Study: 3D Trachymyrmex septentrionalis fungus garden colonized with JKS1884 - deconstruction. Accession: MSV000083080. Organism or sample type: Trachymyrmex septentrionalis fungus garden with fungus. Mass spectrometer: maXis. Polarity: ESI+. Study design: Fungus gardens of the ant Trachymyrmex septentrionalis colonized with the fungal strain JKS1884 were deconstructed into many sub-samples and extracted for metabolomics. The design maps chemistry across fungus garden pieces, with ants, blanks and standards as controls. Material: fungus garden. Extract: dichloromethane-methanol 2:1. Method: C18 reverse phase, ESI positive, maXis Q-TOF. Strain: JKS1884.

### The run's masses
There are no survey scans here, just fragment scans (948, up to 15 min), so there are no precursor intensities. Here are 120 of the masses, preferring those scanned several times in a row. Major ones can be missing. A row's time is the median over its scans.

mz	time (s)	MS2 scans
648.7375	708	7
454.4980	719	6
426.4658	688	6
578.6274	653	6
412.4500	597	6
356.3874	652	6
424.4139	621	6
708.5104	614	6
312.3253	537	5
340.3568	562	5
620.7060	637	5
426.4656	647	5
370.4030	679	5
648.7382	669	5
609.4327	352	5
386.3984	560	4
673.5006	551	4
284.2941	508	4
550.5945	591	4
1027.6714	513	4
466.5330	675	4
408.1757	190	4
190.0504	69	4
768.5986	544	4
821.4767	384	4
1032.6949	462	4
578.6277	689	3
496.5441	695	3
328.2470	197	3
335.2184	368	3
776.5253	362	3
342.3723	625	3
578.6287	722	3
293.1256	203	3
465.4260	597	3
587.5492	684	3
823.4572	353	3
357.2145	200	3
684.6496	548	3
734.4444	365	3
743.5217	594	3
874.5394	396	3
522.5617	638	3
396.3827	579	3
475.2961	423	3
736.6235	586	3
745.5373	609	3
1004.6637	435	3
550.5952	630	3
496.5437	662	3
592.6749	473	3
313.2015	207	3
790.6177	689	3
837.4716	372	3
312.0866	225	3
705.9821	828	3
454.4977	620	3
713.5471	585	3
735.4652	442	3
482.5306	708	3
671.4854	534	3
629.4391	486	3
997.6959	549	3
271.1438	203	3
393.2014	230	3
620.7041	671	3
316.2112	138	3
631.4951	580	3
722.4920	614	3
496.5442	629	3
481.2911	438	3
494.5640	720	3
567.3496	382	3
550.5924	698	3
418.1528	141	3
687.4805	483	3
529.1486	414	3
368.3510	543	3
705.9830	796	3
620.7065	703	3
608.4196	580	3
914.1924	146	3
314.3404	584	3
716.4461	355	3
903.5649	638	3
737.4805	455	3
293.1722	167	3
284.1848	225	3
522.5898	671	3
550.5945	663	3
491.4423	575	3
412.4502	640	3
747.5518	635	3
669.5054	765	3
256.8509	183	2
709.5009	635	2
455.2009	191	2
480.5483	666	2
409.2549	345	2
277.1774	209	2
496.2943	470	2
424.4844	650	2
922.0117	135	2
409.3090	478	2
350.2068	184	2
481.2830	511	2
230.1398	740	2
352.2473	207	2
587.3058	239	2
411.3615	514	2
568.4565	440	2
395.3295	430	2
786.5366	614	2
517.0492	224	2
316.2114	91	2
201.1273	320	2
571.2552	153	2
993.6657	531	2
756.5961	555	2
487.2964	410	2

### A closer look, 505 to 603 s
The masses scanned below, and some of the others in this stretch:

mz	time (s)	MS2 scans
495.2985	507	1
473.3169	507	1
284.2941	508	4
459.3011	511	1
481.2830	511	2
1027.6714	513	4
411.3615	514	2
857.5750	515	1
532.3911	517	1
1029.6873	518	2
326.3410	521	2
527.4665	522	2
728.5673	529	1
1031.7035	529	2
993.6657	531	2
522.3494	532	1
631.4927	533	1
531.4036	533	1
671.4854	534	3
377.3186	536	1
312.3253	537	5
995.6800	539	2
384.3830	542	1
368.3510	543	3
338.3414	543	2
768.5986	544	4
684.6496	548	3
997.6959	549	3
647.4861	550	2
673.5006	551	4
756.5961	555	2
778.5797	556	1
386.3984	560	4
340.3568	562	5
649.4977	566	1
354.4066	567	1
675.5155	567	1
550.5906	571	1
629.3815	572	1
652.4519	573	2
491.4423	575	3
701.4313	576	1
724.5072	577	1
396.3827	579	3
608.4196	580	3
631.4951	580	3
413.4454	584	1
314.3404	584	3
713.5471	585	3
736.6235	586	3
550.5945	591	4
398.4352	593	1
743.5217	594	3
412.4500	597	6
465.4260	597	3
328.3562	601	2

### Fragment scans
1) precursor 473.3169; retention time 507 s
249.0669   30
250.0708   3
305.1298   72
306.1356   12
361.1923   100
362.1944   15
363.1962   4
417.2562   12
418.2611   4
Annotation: C29H46O3P+; most likely C29H45O3P as [M+H]+. No structure assigned.
Structure candidates for C29H45O3P [M+H]+, most likely first:
- CC(C)(C)c1ccc(OP(C)(=O)Oc2ccc(C(C)(C)C)cc2C(C)(C)C)c(C(C)(C)C)c1 (0.25)
- bis(2,4-ditert-butylphenyl) methyl phosphite, COP(Oc1ccc(C(C)(C)C)cc1C(C)(C)C)Oc1ccc(C(C)(C)C)cc1C(C)(C)C (0.14)
- Cc1cc(C(C)(C)C)c(OP(O)Oc2ccc(C(C)(C)C)cc2C(C)(C)C)c(C(C)(C)C)c1 (0.11)
- not listed (0.50)
Annotated peaks:
- 249.0669: C13H14O3P+
- 305.1298: C17H22O3P+
- 361.1923: C21H30O3P+
- 417.2562: C25H38O3P+

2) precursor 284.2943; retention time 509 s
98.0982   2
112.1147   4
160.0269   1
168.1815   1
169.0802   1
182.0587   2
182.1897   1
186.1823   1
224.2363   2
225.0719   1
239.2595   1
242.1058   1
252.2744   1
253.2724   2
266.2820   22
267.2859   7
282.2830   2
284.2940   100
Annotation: The ion is C18H38NO+. This scan alone may not settle the call.

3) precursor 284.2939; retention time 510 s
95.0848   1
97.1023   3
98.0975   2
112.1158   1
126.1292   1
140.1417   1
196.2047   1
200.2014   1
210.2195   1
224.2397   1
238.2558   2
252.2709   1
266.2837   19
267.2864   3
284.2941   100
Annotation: C18H38NO+; most likely C18H37NO as [M+H]+. No structure assigned.
Structure candidates for C18H37NO [M+H]+, most likely first:
- N-octadecylidenehydroxylamine, CCCCCCCCCCCCCCCCCC=NO (0.32)
- N-octadecan-2-ylidenehydroxylamine, CCCCCCCCCCCCCCCCC(C)=NO (0.13)
- not listed (0.55)
Annotated peaks:
- 95.0848: C7H11+
- 97.1023: C7H13+
- 98.0975: C6H12N+
- 200.2014: C12H26NO+
- 266.2837: C18H36N+
- 284.2941: C18H38NO+ precursor

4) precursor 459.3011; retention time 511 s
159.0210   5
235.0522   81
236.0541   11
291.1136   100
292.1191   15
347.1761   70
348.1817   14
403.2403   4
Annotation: C28H44O3P+; most likely C28H43O3P as [M+H]+. No structure assigned.
Structure candidates for C28H43O3P [M+H]+, most likely first:
- bis(2,4-ditert-butylphenyl) hydrogen phosphite, CC(C)(C)c1ccc(OP(O)Oc2ccc(C(C)(C)C)cc2C(C)(C)C)c(C(C)(C)C)c1 (0.49)
- bis(3,5-ditert-butylphenyl) hydrogen phosphite, CC(C)(C)c1cc(OP(O)Oc2cc(C(C)(C)C)cc(C(C)(C)C)c2)cc(C(C)(C)C)c1 (0.03)
- bis(3,4-ditert-butylphenyl) hydrogen phosphite, CC(C)(C)c1ccc(OP(O)Oc2ccc(C(C)(C)C)c(C(C)(C)C)c2)cc1C(C)(C)C (0.03)
- not listed (0.45)
Annotated peaks:
- 159.0210: C6H8O3P+
- 235.0522: C12H12O3P+
- 291.1136: C16H20O3P+
- 347.1761: C20H28O3P+

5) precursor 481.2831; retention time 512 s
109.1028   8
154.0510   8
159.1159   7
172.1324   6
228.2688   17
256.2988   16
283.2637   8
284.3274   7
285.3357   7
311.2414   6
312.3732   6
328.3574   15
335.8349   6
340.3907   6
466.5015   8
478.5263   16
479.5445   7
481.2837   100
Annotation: Elutes with scan 4, and together they fit one molecule, C28H43O3P, as [M+H]+ there and [M+Na]+ here. The ion is then C28H43NaO3P+.

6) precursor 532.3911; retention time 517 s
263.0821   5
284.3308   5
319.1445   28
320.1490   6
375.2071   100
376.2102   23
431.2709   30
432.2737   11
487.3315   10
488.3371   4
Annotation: The ion is C32H55NO3P+.
Annotated peaks:
- 263.0821: C14H16O3P+
- 284.3308: C19H42N+
- 319.1445: C18H24O3P+
- 375.2071: C22H32O3P+
- 431.2709: C26H40O3P+

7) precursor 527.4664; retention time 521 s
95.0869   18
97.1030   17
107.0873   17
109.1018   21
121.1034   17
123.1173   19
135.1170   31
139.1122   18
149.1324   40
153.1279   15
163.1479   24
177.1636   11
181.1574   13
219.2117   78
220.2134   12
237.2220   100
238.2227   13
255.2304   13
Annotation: C32H63O5+; most likely C32H62O5 as [M+H]+. No structure assigned.
Structure candidates for C32H62O5 [M+H]+, most likely first:
- 16-(16-hydroxyhexadecanoyloxy)hexadecanoic acid, O=C(O)CCCCCCCCCCCCCCCOC(=O)CCCCCCCCCCCCCCCO (0.44)
- not listed (0.56)
Annotated peaks:
- 109.1018: C8H13+
- 123.1173: C9H15+
- 135.1170: C10H15+
- 139.1122: C9H15O+
- 149.1324: C11H17+
- 153.1279: C10H17O+
- 163.1479: C12H19+
- 177.1636: C13H21+
- 219.2117: C16H27+
- 237.2220: C16H29O+

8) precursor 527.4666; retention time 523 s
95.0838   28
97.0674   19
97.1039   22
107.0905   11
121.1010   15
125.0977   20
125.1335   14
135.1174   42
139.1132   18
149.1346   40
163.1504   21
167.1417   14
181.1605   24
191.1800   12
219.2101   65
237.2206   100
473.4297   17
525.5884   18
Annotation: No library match. Ranked ion formulas (unconfirmed): C32H63O5+ 0.36. Fragments with one fitting formula: 135.1174 C10H15+, 125.1335 C9H17+, 121.1010 C9H13+.

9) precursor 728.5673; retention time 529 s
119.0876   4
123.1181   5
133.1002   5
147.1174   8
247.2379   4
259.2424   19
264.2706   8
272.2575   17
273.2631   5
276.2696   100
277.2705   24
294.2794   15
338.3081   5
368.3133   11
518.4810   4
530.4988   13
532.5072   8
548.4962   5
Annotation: Lipid HexCer 35:2;O3 (C41H77NO9, [M+H]+); chains and positions are not fixed.
Annotated peaks:
- 147.1174: C11H15+
- 259.2424: C19H31+
- 272.2575: C16H34NO2+
- 276.2696: C19H34N+
- 294.2794: C19H36NO+
- 518.4810: C30H64NO5+
- 532.5072: C35H66NO2+

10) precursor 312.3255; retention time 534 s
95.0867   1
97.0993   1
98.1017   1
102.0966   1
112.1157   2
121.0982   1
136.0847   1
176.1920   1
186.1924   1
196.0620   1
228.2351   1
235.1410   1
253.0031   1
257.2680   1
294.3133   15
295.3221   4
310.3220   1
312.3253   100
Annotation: The ion is C20H42NO+. This scan alone may not settle the call.

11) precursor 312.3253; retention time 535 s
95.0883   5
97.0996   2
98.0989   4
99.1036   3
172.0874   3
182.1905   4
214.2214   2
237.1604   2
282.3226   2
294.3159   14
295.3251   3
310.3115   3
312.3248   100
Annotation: C20H42NO+; most likely C20H41NO as [M+H]+. No structure assigned.
Annotated peaks:
- 182.1905: C12H24N+
- 294.3159: C20H40N+
- 312.3248: C20H42NO+ precursor

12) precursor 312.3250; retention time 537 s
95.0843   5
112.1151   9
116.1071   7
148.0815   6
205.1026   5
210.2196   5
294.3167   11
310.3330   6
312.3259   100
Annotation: The ion is C20H42NO+.

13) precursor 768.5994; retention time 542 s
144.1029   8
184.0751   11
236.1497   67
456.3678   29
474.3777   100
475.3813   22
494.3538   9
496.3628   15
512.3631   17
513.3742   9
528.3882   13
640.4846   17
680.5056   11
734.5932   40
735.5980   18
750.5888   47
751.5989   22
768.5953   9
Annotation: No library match. No confident formula. Losses from the precursor: H2O to 750.5888. Fragments with one fitting formula: 144.1029 C7H14NO2+.

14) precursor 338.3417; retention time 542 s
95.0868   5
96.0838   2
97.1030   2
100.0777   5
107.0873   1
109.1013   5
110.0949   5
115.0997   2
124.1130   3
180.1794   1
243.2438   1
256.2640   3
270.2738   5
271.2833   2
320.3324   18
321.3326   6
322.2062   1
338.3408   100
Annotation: Best ion formula, uncertain: C22H44NO+. This scan alone may not settle the call.
Annotated peaks:
- 109.1013: C8H13+
- 124.1130: C8H14N+
- 256.2640: C16H34NO+
- 320.3324: C22H42N+
- 338.3408: C22H44NO+ precursor

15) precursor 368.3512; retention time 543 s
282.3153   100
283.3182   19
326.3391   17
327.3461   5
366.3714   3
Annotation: The ion is C23H46NO2+.
Annotated peaks:
- 282.3153: C19H40N+

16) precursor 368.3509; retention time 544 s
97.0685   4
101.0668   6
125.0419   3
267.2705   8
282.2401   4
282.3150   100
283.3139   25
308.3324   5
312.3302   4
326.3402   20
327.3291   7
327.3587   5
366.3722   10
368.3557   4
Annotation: Best ion formula, uncertain: C23H46NO2+. This scan alone may not settle the call.
Annotated peaks:
- 282.3150: C19H40N+
- 308.3324: C21H42N+
- 368.3557: C23H46NO2+ precursor

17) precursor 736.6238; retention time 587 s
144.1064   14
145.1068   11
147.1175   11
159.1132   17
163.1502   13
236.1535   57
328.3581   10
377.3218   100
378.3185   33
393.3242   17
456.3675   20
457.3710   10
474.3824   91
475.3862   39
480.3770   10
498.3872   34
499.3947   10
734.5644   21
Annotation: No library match. No confident formula. Fragments with one fitting formula: 159.1132 C7H15N2O2+, 147.1175 C11H15+.

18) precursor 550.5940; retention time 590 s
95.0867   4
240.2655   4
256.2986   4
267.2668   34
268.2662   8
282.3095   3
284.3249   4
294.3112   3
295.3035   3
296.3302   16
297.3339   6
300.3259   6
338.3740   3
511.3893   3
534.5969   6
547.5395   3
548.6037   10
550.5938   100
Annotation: Best ion formula, uncertain: C37H76NO+. This scan alone may not settle the call.

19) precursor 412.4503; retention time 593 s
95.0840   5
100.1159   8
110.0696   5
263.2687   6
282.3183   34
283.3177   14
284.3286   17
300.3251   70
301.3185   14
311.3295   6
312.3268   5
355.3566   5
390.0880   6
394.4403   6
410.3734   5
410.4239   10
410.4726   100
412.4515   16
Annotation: Best ion formula, uncertain: C27H58NO+. This scan alone may not settle the call.

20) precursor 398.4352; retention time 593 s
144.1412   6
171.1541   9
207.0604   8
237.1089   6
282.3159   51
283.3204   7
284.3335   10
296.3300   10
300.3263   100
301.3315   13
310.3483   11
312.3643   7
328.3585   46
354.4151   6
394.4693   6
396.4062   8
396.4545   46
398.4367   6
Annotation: Best ion formula, uncertain: C26H56NO+. This scan alone may not settle the call.
Annotated peaks:
- 282.3159: C19H40N+
- 296.3300: C20H42N+
- 300.3263: C19H42NO+
- 310.3483: C21H44N+
- 312.3643: C21H46N+
- 328.3585: C21H46NO+
- 398.4367: C26H56NO+ precursor

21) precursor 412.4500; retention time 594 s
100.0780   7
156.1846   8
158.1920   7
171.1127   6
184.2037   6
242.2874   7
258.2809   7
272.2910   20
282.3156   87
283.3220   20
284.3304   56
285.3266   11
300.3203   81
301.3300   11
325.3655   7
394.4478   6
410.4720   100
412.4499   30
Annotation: Best ion formula, uncertain: C27H58NO+. This scan alone may not settle the call. Much of the strong signal is not assigned to this ion.

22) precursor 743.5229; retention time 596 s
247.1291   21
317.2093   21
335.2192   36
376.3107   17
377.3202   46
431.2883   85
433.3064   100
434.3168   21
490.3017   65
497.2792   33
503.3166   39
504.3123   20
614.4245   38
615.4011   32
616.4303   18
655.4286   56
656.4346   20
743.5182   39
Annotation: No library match. No confident formula.

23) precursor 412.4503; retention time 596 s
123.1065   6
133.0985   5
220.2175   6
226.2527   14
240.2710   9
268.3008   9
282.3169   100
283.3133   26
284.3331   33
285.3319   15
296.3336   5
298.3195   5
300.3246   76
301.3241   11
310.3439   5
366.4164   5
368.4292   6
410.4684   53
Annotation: The ion is C27H58NO+. This scan alone may not settle the call.

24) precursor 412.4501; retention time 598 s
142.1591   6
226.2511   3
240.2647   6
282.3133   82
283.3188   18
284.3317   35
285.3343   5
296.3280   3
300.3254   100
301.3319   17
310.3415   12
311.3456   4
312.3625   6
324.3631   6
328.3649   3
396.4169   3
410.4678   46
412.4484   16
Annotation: The ion is C27H58NO+. This scan alone may not settle the call.

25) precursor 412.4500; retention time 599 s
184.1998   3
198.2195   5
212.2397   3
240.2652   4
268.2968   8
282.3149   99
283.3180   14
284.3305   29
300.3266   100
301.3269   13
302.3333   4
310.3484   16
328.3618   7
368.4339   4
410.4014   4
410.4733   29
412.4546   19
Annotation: C27H58NO+; most likely C27H58NO as [M]+. No structure assigned. This scan alone may not settle the call.
Annotated peaks:
- 282.3149: C19H40N+
- 284.3305: C19H42N+
- 300.3266: C19H42NO+
- 310.3484: C21H44N+
- 412.4546: C27H58NO+ precursor

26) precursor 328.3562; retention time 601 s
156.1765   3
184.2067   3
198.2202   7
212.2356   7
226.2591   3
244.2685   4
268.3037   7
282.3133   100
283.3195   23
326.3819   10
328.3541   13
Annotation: The ion is C21H46NO+. This scan alone may not settle the call.

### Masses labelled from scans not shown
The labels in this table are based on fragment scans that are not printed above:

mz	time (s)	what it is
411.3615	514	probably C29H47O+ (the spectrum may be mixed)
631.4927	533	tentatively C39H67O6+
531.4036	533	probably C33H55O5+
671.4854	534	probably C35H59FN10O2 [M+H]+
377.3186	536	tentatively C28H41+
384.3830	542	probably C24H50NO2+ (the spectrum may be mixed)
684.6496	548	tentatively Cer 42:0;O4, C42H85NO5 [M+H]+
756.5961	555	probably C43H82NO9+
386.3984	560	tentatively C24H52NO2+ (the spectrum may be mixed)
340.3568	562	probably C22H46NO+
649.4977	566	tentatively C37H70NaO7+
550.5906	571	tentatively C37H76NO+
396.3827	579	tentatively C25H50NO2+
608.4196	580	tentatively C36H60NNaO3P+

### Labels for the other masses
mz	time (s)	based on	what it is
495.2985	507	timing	probably [M+Na]+ of the molecule that gives 473.3169 (C29H45O3P)
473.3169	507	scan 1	probably C29H45O3P [M+H]+
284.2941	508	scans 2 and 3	probably C18H37NO [M+H]+
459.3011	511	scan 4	probably C28H43O3P [M+H]+
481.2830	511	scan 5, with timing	probably [M+Na]+ of the molecule that gives 459.3011 (C28H43O3P)
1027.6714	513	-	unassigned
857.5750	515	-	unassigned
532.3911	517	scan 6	C32H55NO3P+
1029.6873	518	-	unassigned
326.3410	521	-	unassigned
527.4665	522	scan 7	probably C32H62O5 [M+H]+
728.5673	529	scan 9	HexCer 35:2;O3, C41H77NO9 [M+H]+
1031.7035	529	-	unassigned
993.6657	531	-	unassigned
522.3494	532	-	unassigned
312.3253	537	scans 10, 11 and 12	probably C20H41NO [M+H]+
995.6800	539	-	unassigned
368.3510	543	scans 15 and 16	C23H46NO2+
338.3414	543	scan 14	tentatively C22H44NO+
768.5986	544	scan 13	unassigned
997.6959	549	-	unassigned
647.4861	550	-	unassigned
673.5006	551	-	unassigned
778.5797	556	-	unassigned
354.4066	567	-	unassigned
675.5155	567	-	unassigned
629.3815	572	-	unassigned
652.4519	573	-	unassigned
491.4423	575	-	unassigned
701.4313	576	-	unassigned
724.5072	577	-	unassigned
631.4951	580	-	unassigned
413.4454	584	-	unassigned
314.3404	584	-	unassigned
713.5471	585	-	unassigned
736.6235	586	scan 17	unassigned
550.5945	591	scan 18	tentatively C37H76NO+
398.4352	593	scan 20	tentatively C26H56NO+
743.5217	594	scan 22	unassigned
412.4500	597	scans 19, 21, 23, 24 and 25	probably C27H58NO [M]+
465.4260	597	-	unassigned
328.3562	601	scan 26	probably C21H46NO+

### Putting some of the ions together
- At 507 s, 2 masses probably come from one molecule, C29H45O3P: 473.3169 [M+H]+ and 495.2985 [M+Na]+.
- At 511 s, 2 masses probably come from one molecule, C28H43O3P: 459.3011 [M+H]+ and 481.2830 [M+Na]+.